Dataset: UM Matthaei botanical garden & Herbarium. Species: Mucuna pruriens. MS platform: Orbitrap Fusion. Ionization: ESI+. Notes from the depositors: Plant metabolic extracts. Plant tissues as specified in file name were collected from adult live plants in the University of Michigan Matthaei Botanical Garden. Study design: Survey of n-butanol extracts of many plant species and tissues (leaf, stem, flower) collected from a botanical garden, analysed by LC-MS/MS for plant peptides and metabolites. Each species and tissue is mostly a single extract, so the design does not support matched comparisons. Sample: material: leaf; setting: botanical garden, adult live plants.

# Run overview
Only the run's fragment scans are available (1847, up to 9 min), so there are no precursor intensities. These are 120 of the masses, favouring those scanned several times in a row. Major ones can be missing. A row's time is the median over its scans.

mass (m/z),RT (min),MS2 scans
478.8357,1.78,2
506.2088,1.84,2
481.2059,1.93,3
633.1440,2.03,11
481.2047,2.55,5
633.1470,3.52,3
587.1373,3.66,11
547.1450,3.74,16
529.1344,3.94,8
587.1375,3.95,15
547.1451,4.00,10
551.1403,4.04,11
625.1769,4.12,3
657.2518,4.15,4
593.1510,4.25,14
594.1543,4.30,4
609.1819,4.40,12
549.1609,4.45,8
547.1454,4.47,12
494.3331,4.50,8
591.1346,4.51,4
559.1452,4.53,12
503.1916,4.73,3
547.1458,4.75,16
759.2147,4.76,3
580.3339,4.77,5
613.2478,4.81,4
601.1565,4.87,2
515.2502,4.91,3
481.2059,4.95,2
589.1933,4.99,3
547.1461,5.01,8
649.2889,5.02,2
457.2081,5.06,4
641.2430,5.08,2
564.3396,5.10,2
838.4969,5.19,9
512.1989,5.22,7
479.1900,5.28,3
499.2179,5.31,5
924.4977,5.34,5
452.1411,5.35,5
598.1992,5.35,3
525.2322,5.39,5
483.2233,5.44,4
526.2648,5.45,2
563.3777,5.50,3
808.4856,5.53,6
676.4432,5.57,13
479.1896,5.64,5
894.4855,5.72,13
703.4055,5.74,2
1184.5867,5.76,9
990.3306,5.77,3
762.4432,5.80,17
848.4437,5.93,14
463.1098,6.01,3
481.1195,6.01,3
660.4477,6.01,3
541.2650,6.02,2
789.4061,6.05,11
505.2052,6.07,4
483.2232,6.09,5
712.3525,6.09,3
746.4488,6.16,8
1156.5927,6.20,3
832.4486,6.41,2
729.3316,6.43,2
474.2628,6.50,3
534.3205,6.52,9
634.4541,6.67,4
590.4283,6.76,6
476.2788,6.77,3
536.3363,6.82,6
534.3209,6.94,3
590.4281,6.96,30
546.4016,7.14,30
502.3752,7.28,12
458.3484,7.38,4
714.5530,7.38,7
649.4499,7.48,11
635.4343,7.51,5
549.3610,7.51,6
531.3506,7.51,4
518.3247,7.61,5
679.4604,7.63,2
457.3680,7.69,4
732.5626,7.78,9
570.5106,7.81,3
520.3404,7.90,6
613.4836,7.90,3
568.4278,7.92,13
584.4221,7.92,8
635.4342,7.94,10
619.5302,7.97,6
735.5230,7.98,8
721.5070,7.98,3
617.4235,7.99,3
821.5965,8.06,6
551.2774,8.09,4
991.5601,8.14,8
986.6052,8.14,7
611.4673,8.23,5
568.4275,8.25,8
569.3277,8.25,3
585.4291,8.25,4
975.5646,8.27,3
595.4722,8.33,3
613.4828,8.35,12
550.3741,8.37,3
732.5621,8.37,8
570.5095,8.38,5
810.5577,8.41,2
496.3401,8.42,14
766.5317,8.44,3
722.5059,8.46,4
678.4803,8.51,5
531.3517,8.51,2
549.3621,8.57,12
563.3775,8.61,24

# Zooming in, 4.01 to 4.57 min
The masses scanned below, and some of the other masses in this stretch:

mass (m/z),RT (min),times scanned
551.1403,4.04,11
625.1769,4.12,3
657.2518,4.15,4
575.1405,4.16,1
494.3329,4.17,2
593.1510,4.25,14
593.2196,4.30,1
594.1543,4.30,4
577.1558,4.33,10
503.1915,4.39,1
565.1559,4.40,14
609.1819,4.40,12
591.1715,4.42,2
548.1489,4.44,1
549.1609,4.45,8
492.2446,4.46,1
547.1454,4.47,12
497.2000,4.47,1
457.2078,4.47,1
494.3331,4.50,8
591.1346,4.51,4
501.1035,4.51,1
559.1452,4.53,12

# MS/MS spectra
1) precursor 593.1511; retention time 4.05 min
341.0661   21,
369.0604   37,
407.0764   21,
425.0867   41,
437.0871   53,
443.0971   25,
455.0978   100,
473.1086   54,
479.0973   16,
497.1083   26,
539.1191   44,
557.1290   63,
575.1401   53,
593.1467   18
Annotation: Likely formula C27H28O15 ([M+H]+, ion C27H29O15+). Estimated probability 0.96.
Peaks: 341.0661 = C18H13O7+; 369.0604 = C19H13O8+; 425.0867 = C22H17O9+ (loss of C5H12O6); 443.0971 = C22H19O10+ (loss of C5H10O5); 455.0978 = C23H19O10+ (loss of C4H10O5); 473.1086 = C23H21O11+ (loss of C4H8O4); 479.0973 = C25H19O10+; 497.1083 = C25H21O11+; 539.1191 = C27H23O12+ (loss of 3 H2O); 557.1290 = C27H25O13+ (loss of 2 H2O); 575.1401 = C27H27O14+ (loss of H2O); 593.1467 = C27H29O15+ (precursor)

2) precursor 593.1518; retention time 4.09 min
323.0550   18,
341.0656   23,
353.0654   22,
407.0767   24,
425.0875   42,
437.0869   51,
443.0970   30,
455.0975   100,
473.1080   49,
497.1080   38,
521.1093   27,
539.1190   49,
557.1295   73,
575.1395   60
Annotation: Likely formula C27H28O15 ([M+H]+, ion C27H29O15+). Estimated probability 0.96.
Peaks: 323.0550 = C18H11O6+; 341.0656 = C18H13O7+; 353.0654 = C19H13O7+; 425.0875 = C22H17O9+ (loss of C5H12O6); 443.0970 = C22H19O10+ (loss of C5H10O5); 455.0975 = C23H19O10+ (loss of C4H10O5); 473.1080 = C23H21O11+ (loss of C4H8O4); 497.1080 = C25H21O11+; 521.1093 = C27H21O11+; 539.1190 = C27H23O12+ (loss of 3 H2O); 557.1295 = C27H25O13+ (loss of 2 H2O); 575.1395 = C27H27O14+ (loss of H2O)

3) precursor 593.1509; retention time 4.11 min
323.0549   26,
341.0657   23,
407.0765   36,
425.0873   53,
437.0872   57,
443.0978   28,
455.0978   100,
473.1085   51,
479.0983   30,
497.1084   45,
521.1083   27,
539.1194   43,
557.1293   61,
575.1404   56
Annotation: Likely formula C27H28O15 ([M+H]+, ion C27H29O15+). Estimated probability 0.73.
Peaks: 323.0549 = C18H11O6+; 341.0657 = C18H13O7+; 425.0873 = C22H17O9+ (loss of C5H12O6); 443.0978 = C22H19O10+ (loss of C5H10O5); 455.0978 = C23H19O10+ (loss of C4H10O5); 473.1085 = C23H21O11+ (loss of C4H8O4); 479.0983 = C25H19O10+; 497.1084 = C25H21O11+; 521.1083 = C27H21O11+; 539.1194 = C27H23O12+ (loss of 3 H2O); 557.1293 = C27H25O13+ (loss of 2 H2O); 575.1404 = C27H27O14+ (loss of H2O)

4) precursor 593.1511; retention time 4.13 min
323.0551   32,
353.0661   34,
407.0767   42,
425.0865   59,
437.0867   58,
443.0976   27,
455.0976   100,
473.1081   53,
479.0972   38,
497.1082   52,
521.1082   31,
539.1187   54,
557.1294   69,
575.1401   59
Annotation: Likely formula C27H28O15 ([M+H]+, ion C27H29O15+). Estimated probability 0.95.
Peaks: 323.0551 = C18H11O6+; 353.0661 = C19H13O7+; 425.0865 = C22H17O9+ (loss of C5H12O6); 443.0976 = C22H19O10+ (loss of C5H10O5); 455.0976 = C23H19O10+ (loss of C4H10O5); 473.1081 = C23H21O11+ (loss of C4H8O4); 479.0972 = C25H19O10+; 497.1082 = C25H21O11+; 521.1082 = C27H21O11+; 539.1187 = C27H23O12+ (loss of 3 H2O); 557.1294 = C27H25O13+ (loss of 2 H2O); 575.1401 = C27H27O14+ (loss of H2O)

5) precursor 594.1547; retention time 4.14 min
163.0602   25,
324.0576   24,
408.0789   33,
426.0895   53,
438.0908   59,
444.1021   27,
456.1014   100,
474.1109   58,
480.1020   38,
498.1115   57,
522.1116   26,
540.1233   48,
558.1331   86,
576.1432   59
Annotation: Ion C27H22F2N7O7+; neutral C27H21F2N7O7, RDBE 20; structure open.
Peaks: 163.0602 = C6H11O5+; 540.1233 = C27H16F2N7O4+ (loss of 3 H2O); 558.1331 = C27H18F2N7O5+ (loss of 2 H2O); 576.1432 = C27H20F2N7O6+ (loss of H2O)

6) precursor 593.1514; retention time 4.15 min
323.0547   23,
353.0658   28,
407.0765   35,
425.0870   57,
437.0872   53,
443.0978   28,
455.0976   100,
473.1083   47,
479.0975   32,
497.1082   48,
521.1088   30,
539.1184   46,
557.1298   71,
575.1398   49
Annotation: Likely formula C27H28O15 ([M+H]+, ion C27H29O15+). Estimated probability 0.95.
Peaks: 323.0547 = C18H11O6+; 353.0658 = C19H13O7+; 425.0870 = C22H17O9+ (loss of C5H12O6); 443.0978 = C22H19O10+ (loss of C5H10O5); 455.0976 = C23H19O10+ (loss of C4H10O5); 473.1083 = C23H21O11+ (loss of C4H8O4); 479.0975 = C25H19O10+; 497.1082 = C25H21O11+; 521.1088 = C27H21O11+; 539.1184 = C27H23O12+ (loss of 3 H2O); 557.1298 = C27H25O13+ (loss of 2 H2O); 575.1398 = C27H27O14+ (loss of H2O)

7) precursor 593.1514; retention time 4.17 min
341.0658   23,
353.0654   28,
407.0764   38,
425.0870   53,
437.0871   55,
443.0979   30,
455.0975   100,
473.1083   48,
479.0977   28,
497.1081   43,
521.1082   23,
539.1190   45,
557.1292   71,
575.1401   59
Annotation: Likely formula C27H28O15 ([M+H]+, ion C27H29O15+). Estimated probability 0.95.
Peaks: 341.0658 = C18H13O7+; 353.0654 = C19H13O7+; 425.0870 = C22H17O9+ (loss of C5H12O6); 443.0979 = C22H19O10+ (loss of C5H10O5); 455.0975 = C23H19O10+ (loss of C4H10O5); 473.1083 = C23H21O11+ (loss of C4H8O4); 479.0977 = C25H19O10+; 497.1081 = C25H21O11+; 521.1082 = C27H21O11+; 539.1190 = C27H23O12+ (loss of 3 H2O); 557.1292 = C27H25O13+ (loss of 2 H2O); 575.1401 = C27H27O14+ (loss of H2O)

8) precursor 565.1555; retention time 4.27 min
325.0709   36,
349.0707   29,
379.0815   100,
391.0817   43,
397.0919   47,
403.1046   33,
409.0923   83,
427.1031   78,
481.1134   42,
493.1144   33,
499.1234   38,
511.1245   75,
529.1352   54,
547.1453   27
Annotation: Composition C26H29O14+; not identified further. Estimated probability 1.00.
Peaks: 325.0709 = C18H13O6+; 397.0919 = C21H17O8+ (loss of C5H12O6); 427.1031 = C22H19O9+ (loss of C4H10O5); 481.1134 = C25H21O10+; 493.1144 = C26H21O10+; 499.1234 = C25H23O11+; 511.1245 = C26H23O11+ (loss of 3 H2O); 529.1352 = C26H25O12+ (loss of 2 H2O); 547.1453 = C26H27O13+ (loss of H2O)

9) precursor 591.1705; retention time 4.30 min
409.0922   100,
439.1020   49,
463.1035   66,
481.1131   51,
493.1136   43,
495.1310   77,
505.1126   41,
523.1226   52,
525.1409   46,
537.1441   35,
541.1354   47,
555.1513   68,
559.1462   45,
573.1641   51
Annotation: Likely formula C28H30O14 ([M+H]+, ion C28H31O14+). This scan alone may not settle the call. Estimated probability 0.78.
Peaks: 409.0922 = C22H17O8+ (loss of C6H14O6); 439.1020 = C23H19O9+ (loss of C5H12O5); 463.1035 = C25H19O9+; 481.1131 = C25H21O10+; 493.1136 = C26H21O10+; 495.1310 = C26H23O10+; 505.1126 = C27H21O10+; 523.1226 = C27H23O11+; 525.1409 = C27H25O11+; 541.1354 = C27H25O12+; 555.1513 = C28H27O12+ (loss of 2 H2O); 559.1462 = C27H27O13+ (loss of CH4O)

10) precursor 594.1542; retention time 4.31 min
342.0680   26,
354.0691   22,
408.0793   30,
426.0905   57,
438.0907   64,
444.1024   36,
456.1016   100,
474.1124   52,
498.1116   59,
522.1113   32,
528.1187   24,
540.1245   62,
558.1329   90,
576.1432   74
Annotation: Tentative composition C27H29O15+. What was isolated is the M+1 isotope of that ion.

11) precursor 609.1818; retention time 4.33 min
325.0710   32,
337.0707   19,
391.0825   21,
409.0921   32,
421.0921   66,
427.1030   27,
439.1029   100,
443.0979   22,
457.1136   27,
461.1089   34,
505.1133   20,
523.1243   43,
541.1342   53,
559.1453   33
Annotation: Likely formula C28H32O15 ([M+H]+, ion C28H33O15+). Estimated probability 0.99.
Peaks: 325.0710 = C18H13O6+; 337.0707 = C19H13O6+; 427.1030 = C22H19O9+ (loss of C6H14O6); 443.0979 = C22H19O10+ (loss of C6H14O5); 457.1136 = C23H21O10+ (loss of C5H12O5); 461.1089 = C22H21O11+ (loss of C6H12O4); 505.1133 = C27H21O10+; 523.1243 = C27H23O11+; 541.1342 = C27H25O12+; 559.1453 = C27H27O13+

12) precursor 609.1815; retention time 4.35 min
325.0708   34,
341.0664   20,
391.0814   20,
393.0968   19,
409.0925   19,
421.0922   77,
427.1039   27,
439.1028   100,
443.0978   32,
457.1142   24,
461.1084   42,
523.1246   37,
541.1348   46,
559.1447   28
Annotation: Likely formula C28H32O15 ([M+H]+, ion C28H33O15+). Estimated probability 0.98.
Peaks: 325.0708 = C18H13O6+; 341.0664 = C18H13O7+; 427.1039 = C22H19O9+ (loss of C6H14O6); 443.0978 = C22H19O10+ (loss of C6H14O5); 457.1142 = C23H21O10+ (loss of C5H12O5); 461.1084 = C22H21O11+ (loss of C6H12O4); 523.1246 = C27H23O11+; 541.1348 = C27H25O12+; 559.1447 = C27H27O13+

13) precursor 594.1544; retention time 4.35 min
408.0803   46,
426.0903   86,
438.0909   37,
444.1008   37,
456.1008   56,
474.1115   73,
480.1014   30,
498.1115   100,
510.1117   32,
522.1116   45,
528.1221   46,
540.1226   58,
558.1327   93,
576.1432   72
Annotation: Tentative composition C27H29O15+. What was isolated is the M+1 isotope of that ion.

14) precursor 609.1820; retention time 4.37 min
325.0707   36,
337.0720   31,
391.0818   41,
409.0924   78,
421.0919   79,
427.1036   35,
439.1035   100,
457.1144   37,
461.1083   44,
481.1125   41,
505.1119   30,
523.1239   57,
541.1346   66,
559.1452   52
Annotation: Likely formula C28H32O15 ([M+H]+, ion C28H33O15+). Estimated probability 0.99.
Peaks: 325.0707 = C18H13O6+; 337.0720 = C19H13O6+; 427.1036 = C22H19O9+ (loss of C6H14O6); 457.1144 = C23H21O10+ (loss of C5H12O5); 461.1083 = C22H21O11+ (loss of C6H12O4); 481.1125 = C25H21O10+; 505.1119 = C27H21O10+; 523.1239 = C27H23O11+; 541.1346 = C27H25O12+; 559.1452 = C27H27O13+

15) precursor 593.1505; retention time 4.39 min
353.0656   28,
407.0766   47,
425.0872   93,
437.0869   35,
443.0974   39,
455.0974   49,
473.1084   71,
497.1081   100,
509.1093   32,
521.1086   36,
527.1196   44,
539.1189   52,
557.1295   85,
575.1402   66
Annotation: Likely formula C27H28O15 ([M+H]+, ion C27H29O15+). Estimated probability 0.95.
Peaks: 353.0656 = C19H13O7+; 425.0872 = C22H17O9+ (loss of C5H12O6); 443.0974 = C22H19O10+ (loss of C5H10O5); 455.0974 = C23H19O10+ (loss of C4H10O5); 473.1084 = C23H21O11+ (loss of C4H8O4); 497.1081 = C25H21O11+; 509.1093 = C26H21O11+; 521.1086 = C27H21O11+; 527.1196 = C26H23O12+; 539.1189 = C27H23O12+ (loss of 3 H2O); 557.1295 = C27H25O13+ (loss of 2 H2O); 575.1402 = C27H27O14+ (loss of H2O)

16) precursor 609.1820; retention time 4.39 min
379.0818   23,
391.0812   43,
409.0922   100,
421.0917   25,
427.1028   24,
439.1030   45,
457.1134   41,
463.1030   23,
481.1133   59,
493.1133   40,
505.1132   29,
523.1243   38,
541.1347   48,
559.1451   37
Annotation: Likely formula C28H32O15 ([M+H]+, ion C28H33O15+). Estimated probability 0.99.
Peaks: 427.1028 = C22H19O9+ (loss of C6H14O6); 457.1134 = C23H21O10+ (loss of C5H12O5); 463.1030 = C25H19O9+; 481.1133 = C25H21O10+; 493.1133 = C26H21O10+; 505.1132 = C27H21O10+; 523.1243 = C27H23O11+; 541.1347 = C27H25O12+; 559.1451 = C27H27O13+

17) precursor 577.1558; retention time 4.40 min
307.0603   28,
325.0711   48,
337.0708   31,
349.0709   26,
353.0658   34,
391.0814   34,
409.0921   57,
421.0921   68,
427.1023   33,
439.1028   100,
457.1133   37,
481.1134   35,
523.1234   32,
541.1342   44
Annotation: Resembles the [M+H]+ spectrum of 5,7-dihydroxy-3-(4-hydroxyphenyl)-6,8-bis[3,4,5-trihydroxy-6-(hydroxymethyl)oxan-2-yl]chromen-4-one (O=c1c(-c2ccc(O)cc2)coc2c(C3OC(CO)C(O)C(O)C3O)c(O)c(C3OC(CO)C(O)C(O)C3O)c(O)c12, m/z 595.1657); the precursor differs by -H2O. That gives C27H29O14+. The formula is firmer than the structure.
Peaks: 307.0603 = C18H11O5+; 325.0711 = C18H13O6+; 337.0708 = C19H13O6+; 349.0709 = C20H13O6+; 409.0921 = C22H17O8+ (loss of C5H12O6); 427.1023 = C22H19O9+ (loss of C5H10O5); 439.1028 = C23H19O9+ (loss of C4H10O5); 457.1133 = C23H21O10+ (loss of C4H8O4); 481.1134 = C25H21O10+; 523.1234 = C27H23O11+ (loss of 3 H2O); 541.1342 = C27H25O12+ (loss of 2 H2O)

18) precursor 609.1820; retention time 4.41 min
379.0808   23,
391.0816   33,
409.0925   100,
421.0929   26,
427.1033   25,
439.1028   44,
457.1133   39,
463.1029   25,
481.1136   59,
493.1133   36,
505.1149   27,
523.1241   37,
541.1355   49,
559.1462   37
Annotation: Likely formula C28H32O15 ([M+H]+, ion C28H33O15+). Estimated probability 0.99.
Peaks: 427.1033 = C22H19O9+ (loss of C6H14O6); 457.1133 = C23H21O10+ (loss of C5H12O5); 463.1029 = C25H19O9+; 481.1136 = C25H21O10+; 493.1133 = C26H21O10+; 505.1149 = C27H21O10+; 523.1241 = C27H23O11+; 541.1355 = C27H25O12+; 559.1462 = C27H27O13+

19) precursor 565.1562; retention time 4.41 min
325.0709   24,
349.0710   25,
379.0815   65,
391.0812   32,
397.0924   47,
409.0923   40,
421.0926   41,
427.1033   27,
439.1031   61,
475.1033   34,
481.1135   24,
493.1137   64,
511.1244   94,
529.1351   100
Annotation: [M+H]+ of C26H28O14: Schaftoside, O=c1cc(-c2ccc(O)cc2)oc2c(C3OCC(O)C(O)C3O)c(O)c(C3OC(CO)C(O)C(O)C3O)c(O)c12, or an isomer much like it. Estimated probability 0.96.
Chance of each structure for C26H28O14 [M+H]+: Schaftoside, O=c1cc(-c2ccc(O)cc2)oc2c(C3OCC(O)C(O)C3O)c(O)c(C3OC(CO)C(O)C(O)C3O)c(O)c12 0.12; Isoschaftoside, O=c1cc(-c2ccc(O)cc2)oc2c(C3OC(CO)C(O)C(O)C3O)c(O)c(C3OCC(O)C(O)C3O)c(O)c12 0.09; not listed 0.79
Peaks: 325.0709 = C18H13O6+; 397.0924 = C21H17O8+ (loss of C5H12O6); 421.0926 = C23H17O8+; 427.1033 = C22H19O9+ (loss of C4H10O5); 439.1031 = C23H19O9+; 475.1033 = C26H19O9+; 481.1135 = C25H21O10+; 493.1137 = C26H21O10+; 511.1244 = C26H23O11+ (loss of 3 H2O); 529.1351 = C26H25O12+ (loss of 2 H2O)

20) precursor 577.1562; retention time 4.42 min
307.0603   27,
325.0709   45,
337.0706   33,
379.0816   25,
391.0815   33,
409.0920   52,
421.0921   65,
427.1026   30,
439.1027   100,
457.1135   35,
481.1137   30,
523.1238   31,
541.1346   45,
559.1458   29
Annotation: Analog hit: 5,7-dihydroxy-3-(4-hydroxyphenyl)-6,8-bis[3,4,5-trihydroxy-6-(hydroxymethyl)oxan-2-yl]chromen-4-one | O=c1c(-c2ccc(O)cc2)coc2c(C3OC(CO)C(O)C(O)C3O)c(O)c(C3OC(CO)C(O)C(O)C3O)c(O)c12 | [M+H]+ | delta -18.0106 | -H2O. Ion formula C27H29O14+. Treat the relationship as a lead only.
Peaks: 307.0603 = C18H11O5+; 325.0709 = C18H13O6+; 337.0706 = C19H13O6+; 379.0816 = C21H15O7+ (loss of C6H14O7); 409.0920 = C22H17O8+ (loss of C5H12O6); 427.1026 = C22H19O9+ (loss of C5H10O5); 439.1027 = C23H19O9+ (loss of C4H10O5); 457.1135 = C23H21O10+ (loss of C4H8O4); 481.1137 = C25H21O10+; 523.1238 = C27H23O11+ (loss of 3 H2O); 541.1346 = C27H25O12+ (loss of 2 H2O); 559.1458 = C27H27O13+ (loss of H2O)

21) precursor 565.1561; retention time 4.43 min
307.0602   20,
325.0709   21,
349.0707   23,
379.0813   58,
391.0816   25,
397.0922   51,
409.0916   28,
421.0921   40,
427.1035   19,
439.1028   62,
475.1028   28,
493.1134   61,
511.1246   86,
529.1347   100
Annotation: Formula C26H28O14, ion [M+H]+. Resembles Schaftoside (C1(c2c(O)c(C3OCC(O)C(O)C3O)c3oc(-c4ccc(O)cc4)cc(=O)c3c2O)OC(CO)C(O)C(O)C1O) but not peak for peak; possibly an isomer. The isomer Isoschaftoside (O=c1cc(-c2ccc(O)cc2)oc2c(C3OC(CO)C(O)C(O)C3O)c(O)c(C3OCC(O)C(O)C3O)c(O)c12) fits about as well.
Peaks: 307.0602 = C18H11O5+; 325.0709 = C18H13O6+; 397.0922 = C21H17O8+ (loss of C5H12O6); 421.0921 = C23H17O8+; 427.1035 = C22H19O9+ (loss of C4H10O5); 439.1028 = C23H19O9+; 475.1028 = C26H19O9+; 493.1134 = C26H21O10+; 511.1246 = C26H23O11+ (loss of 3 H2O); 529.1347 = C26H25O12+ (loss of 2 H2O)

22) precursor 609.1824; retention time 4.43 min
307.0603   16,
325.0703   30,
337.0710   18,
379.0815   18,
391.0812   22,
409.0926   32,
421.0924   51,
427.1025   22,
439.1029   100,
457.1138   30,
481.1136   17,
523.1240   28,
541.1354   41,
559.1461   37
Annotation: Likely formula C28H32O15 ([M+H]+, ion C28H33O15+). Estimated probability 0.99.
Peaks: 307.0603 = C18H11O5+; 325.0703 = C18H13O6+; 337.0710 = C19H13O6+; 427.1025 = C22H19O9+ (loss of C6H14O6); 457.1138 = C23H21O10+ (loss of C5H12O5); 481.1136 = C25H21O10+; 523.1240 = C27H23O11+; 541.1354 = C27H25O12+; 559.1461 = C27H27O13+

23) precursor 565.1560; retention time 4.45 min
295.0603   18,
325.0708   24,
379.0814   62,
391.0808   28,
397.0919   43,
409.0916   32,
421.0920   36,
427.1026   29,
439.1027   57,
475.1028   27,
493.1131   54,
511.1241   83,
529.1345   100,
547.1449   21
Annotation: [M+H]+ of C26H28O14: Schaftoside, O=c1cc(-c2ccc(O)cc2)oc2c(C3OCC(O)C(O)C3O)c(O)c(C3OC(CO)C(O)C(O)C3O)c(O)c12, or an isomer much like it. Estimated probability 0.96.
Chance of each structure for C26H28O14 [M+H]+: Schaftoside, O=c1cc(-c2ccc(O)cc2)oc2c(C3OCC(O)C(O)C3O)c(O)c(C3OC(CO)C(O)C(O)C3O)c(O)c12 0.12; Isoschaftoside, O=c1cc(-c2ccc(O)cc2)oc2c(C3OC(CO)C(O)C(O)C3O)c(O)c(C3OCC(O)C(O)C3O)c(O)c12 0.09; not listed 0.79
Peaks: 295.0603 = C17H11O5+; 325.0708 = C18H13O6+; 397.0919 = C21H17O8+ (loss of C5H12O6); 421.0920 = C23H17O8+; 427.1026 = C22H19O9+ (loss of C4H10O5); 439.1027 = C23H19O9+; 475.1028 = C26H19O9+; 493.1131 = C26H21O10+; 511.1241 = C26H23O11+ (loss of 3 H2O); 529.1345 = C26H25O12+ (loss of 2 H2O); 547.1449 = C26H27O13+ (loss of H2O)

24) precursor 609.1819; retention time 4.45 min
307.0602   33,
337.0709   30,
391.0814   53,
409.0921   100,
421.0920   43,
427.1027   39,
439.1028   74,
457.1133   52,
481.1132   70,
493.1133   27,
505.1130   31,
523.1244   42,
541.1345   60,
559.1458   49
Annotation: Likely formula C28H32O15 ([M+H]+, ion C28H33O15+). Estimated probability 0.99.
Peaks: 307.0602 = C18H11O5+; 337.0709 = C19H13O6+; 427.1027 = C22H19O9+ (loss of C6H14O6); 457.1133 = C23H21O10+ (loss of C5H12O5); 481.1132 = C25H21O10+; 493.1133 = C26H21O10+; 505.1130 = C27H21O10+; 523.1244 = C27H23O11+; 541.1345 = C27H25O12+; 559.1458 = C27H27O13+

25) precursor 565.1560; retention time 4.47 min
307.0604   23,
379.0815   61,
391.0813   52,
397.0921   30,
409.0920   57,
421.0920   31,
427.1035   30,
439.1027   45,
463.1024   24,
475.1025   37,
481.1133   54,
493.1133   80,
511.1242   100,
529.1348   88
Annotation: [M+H]+ of C26H28O14: Schaftoside, O=c1cc(-c2ccc(O)cc2)oc2c(C3OCC(O)C(O)C3O)c(O)c(C3OC(CO)C(O)C(O)C3O)c(O)c12, or an isomer much like it. Estimated probability 0.96.
Chance of each structure for C26H28O14 [M+H]+: Schaftoside, O=c1cc(-c2ccc(O)cc2)oc2c(C3OCC(O)C(O)C3O)c(O)c(C3OC(CO)C(O)C(O)C3O)c(O)c12 0.12; Isoschaftoside, O=c1cc(-c2ccc(O)cc2)oc2c(C3OC(CO)C(O)C(O)C3O)c(O)c(C3OCC(O)C(O)C3O)c(O)c12 0.09; not listed 0.79
Peaks: 307.0604 = C18H11O5+; 397.0921 = C21H17O8+ (loss of C5H12O6); 421.0920 = C23H17O8+; 427.1035 = C22H19O9+ (loss of C4H10O5); 439.1027 = C23H19O9+; 463.1024 = C25H19O9+; 475.1025 = C26H19O9+; 481.1133 = C25H21O10+; 493.1133 = C26H21O10+; 511.1242 = C26H23O11+ (loss of 3 H2O); 529.1348 = C26H25O12+ (loss of 2 H2O)

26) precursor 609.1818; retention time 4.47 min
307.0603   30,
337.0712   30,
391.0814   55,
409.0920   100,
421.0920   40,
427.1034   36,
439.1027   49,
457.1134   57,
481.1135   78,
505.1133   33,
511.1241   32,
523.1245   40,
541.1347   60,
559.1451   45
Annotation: Likely formula C28H32O15 ([M+H]+, ion C28H33O15+). Estimated probability 0.99.
Peaks: 307.0603 = C18H11O5+; 337.0712 = C19H13O6+; 427.1034 = C22H19O9+ (loss of C6H14O6); 457.1134 = C23H21O10+ (loss of C5H12O5); 481.1135 = C25H21O10+; 505.1133 = C27H21O10+; 511.1241 = C26H23O11+; 523.1245 = C27H23O11+; 541.1347 = C27H25O12+; 559.1451 = C27H27O13+

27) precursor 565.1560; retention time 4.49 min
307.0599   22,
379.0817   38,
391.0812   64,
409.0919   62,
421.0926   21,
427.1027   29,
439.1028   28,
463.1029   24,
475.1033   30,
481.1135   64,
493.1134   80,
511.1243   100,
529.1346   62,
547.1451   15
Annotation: C26H28O14, [M+H]+: Isoschaftoside or an isomer (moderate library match). O=c1cc(-c2ccc(O)cc2)oc2c(C3OC(CO)C(O)C(O)C3O)c(O)c(C3OCC(O)C(O)C3O)c(O)c12 The spectrum does not separate it from Schaftoside (O=c1cc(-c2ccc(O)cc2)oc2c(C3OCC(O)C(O)C3O)c(O)c(C3OC(CO)C(O)C(O)C3O)c(O)c12).
Peaks: 307.0599 = C18H11O5+; 421.0926 = C23H17O8+; 427.1027 = C22H19O9+ (loss of C4H10O5); 439.1028 = C23H19O9+; 463.1029 = C25H19O9+; 475.1033 = C26H19O9+; 481.1135 = C25H21O10+; 493.1134 = C26H21O10+; 511.1243 = C26H23O11+ (loss of 3 H2O); 529.1346 = C26H25O12+ (loss of 2 H2O)

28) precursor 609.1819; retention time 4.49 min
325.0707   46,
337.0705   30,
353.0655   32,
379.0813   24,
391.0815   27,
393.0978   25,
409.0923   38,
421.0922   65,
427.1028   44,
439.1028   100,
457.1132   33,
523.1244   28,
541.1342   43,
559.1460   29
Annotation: Likely formula C28H32O15 ([M+H]+, ion C28H33O15+). Estimated probability 0.97.
Peaks: 325.0707 = C18H13O6+; 337.0705 = C19H13O6+; 353.0655 = C19H13O7+; 427.1028 = C22H19O9+ (loss of C6H14O6); 457.1132 = C23H21O10+ (loss of C5H12O5); 523.1244 = C27H23O11+; 541.1342 = C27H25O12+; 559.1460 = C27H27O13+

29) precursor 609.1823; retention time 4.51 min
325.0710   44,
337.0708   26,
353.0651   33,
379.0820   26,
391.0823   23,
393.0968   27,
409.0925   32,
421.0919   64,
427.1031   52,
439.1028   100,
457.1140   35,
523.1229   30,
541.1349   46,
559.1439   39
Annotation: Likely formula C28H32O15 ([M+H]+, ion C28H33O15+).

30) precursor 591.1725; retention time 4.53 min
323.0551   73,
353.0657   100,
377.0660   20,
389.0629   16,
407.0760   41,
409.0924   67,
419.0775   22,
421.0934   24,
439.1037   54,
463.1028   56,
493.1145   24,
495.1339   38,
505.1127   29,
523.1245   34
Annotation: Tentative composition C28H31O14+. Another ion of the same compound would help confirm this. Estimated probability 0.66.
Peaks: 323.0551 = C18H11O6+; 353.0657 = C19H13O7+; 409.0924 = C22H17O8+ (loss of C6H14O6); 439.1037 = C23H19O9+ (loss of C5H12O5); 463.1028 = C25H19O9+; 493.1145 = C26H21O10+; 505.1127 = C27H21O10+; 523.1245 = C27H23O11+

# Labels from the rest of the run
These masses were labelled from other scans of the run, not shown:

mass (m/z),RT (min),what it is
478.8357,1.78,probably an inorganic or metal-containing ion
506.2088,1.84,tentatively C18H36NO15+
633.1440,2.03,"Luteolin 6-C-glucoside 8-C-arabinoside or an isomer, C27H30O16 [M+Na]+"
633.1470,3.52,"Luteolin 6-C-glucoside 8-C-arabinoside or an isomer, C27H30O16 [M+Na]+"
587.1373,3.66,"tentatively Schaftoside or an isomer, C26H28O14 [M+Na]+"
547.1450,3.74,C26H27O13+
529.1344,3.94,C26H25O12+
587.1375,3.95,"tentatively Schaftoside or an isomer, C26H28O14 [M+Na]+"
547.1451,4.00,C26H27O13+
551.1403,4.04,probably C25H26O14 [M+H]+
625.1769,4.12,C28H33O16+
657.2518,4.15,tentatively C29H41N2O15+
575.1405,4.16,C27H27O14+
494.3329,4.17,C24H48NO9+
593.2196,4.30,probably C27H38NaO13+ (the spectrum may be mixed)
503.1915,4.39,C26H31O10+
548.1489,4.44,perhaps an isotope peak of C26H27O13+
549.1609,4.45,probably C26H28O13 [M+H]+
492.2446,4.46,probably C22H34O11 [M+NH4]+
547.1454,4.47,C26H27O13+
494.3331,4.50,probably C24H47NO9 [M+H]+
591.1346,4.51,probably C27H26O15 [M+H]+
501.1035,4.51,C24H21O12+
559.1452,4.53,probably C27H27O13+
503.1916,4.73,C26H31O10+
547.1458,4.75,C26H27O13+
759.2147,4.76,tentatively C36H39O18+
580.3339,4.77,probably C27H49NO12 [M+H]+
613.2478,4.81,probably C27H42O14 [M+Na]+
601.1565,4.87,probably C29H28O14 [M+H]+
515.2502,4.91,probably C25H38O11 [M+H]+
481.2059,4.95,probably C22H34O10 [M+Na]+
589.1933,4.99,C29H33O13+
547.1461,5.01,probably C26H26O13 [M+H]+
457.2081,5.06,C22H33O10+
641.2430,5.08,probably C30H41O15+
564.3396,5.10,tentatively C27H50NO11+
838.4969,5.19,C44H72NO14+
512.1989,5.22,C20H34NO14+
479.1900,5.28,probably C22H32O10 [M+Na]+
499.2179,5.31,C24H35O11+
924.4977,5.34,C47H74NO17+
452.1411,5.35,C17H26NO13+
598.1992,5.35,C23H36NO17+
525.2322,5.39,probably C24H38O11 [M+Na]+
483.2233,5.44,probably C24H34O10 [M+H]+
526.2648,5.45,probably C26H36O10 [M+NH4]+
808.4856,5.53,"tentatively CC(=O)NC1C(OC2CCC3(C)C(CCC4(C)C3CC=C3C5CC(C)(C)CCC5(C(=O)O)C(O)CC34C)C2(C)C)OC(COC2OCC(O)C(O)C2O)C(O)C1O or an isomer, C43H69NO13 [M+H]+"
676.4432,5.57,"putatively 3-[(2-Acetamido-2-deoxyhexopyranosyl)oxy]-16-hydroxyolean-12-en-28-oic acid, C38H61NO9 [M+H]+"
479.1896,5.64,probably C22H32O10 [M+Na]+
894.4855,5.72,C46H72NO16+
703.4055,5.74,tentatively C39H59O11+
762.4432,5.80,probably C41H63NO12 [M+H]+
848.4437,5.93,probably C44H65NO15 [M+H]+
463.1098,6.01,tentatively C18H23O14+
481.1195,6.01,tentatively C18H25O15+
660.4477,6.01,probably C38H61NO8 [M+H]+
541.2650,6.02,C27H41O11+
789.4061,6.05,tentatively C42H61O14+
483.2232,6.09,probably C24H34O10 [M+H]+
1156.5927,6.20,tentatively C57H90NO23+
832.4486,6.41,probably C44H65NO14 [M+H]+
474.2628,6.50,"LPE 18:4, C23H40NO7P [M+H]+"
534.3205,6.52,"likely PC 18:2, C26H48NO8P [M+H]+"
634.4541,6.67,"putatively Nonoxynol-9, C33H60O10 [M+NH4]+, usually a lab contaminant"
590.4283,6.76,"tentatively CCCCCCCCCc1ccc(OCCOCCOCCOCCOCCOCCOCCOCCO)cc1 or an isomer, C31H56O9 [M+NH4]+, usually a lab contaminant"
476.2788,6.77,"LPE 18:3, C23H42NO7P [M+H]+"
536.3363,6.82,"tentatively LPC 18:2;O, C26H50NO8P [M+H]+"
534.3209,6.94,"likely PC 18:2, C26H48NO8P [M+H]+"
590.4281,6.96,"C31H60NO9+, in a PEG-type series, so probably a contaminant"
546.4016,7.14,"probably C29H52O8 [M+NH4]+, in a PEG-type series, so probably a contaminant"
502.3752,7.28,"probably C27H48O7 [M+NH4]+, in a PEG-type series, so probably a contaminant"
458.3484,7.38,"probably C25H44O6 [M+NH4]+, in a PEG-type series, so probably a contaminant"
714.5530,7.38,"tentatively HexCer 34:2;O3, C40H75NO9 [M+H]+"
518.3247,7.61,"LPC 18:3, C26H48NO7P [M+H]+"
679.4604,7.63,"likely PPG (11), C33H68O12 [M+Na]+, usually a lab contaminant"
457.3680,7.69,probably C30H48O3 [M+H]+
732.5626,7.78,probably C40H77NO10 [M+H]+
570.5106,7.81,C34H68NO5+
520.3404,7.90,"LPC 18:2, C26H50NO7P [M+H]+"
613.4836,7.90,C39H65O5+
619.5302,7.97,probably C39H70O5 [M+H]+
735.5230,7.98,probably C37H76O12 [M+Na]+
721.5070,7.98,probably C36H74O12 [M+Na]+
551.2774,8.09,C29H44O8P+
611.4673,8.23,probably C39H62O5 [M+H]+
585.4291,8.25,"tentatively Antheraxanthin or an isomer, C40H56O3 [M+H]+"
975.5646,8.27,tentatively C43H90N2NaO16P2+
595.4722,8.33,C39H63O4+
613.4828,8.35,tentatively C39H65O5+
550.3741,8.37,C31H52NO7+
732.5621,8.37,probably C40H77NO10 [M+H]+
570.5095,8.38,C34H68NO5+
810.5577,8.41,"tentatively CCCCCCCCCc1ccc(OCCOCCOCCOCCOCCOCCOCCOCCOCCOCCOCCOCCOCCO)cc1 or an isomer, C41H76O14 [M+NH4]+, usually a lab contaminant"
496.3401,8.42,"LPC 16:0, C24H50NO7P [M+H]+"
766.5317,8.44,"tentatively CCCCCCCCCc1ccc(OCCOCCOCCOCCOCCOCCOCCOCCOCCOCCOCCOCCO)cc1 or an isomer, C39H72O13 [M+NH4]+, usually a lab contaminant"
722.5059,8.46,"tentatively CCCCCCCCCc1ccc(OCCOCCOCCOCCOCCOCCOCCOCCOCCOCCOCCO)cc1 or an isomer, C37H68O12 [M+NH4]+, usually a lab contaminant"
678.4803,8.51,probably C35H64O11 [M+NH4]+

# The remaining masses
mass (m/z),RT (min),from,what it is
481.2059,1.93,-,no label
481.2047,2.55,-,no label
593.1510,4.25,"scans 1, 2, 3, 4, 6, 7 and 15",probably C27H28O15 [M+H]+
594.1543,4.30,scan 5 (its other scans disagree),C27H22F2N7O7+
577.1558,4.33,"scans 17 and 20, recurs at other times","C27H29O14+ (perhaps background, or a peak's tail)"
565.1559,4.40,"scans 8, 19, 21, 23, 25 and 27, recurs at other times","Schaftoside or an isomer, C26H28O14 [M+H]+ (perhaps background, or a peak's tail)"
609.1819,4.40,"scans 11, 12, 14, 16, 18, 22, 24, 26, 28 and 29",probably C28H32O15 [M+H]+
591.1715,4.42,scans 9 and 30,probably C28H30O14 [M+H]+
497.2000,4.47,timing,probably [M+Na]+ of the molecule that gives 492.2446 (C22H34O11)
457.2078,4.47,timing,probably [M+H-H2O]+ of the molecule that gives 492.2446 (C22H34O11)
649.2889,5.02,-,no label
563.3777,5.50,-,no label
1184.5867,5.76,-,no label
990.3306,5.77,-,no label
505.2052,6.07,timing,probably [M+Na]+ of the molecule that gives 483.2232 (C24H34O10)
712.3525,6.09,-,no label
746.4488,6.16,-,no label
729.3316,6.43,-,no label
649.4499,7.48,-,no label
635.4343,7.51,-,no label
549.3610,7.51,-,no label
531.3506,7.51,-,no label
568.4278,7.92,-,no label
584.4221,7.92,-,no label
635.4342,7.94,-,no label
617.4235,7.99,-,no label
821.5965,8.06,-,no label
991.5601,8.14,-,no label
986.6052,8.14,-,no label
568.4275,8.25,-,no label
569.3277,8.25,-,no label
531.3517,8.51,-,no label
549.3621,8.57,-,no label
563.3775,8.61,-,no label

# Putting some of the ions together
- At 4.46 min, 3 masses probably come from one molecule, C22H34O11: 492.2446 [M+NH4]+, 497.2000 [M+Na]+ and 457.2078 [M+H-H2O]+.
- At 6.09 min, 2 masses probably come from one molecule, C24H34O10: 483.2232 [M+H]+ and 505.2052 [M+Na]+.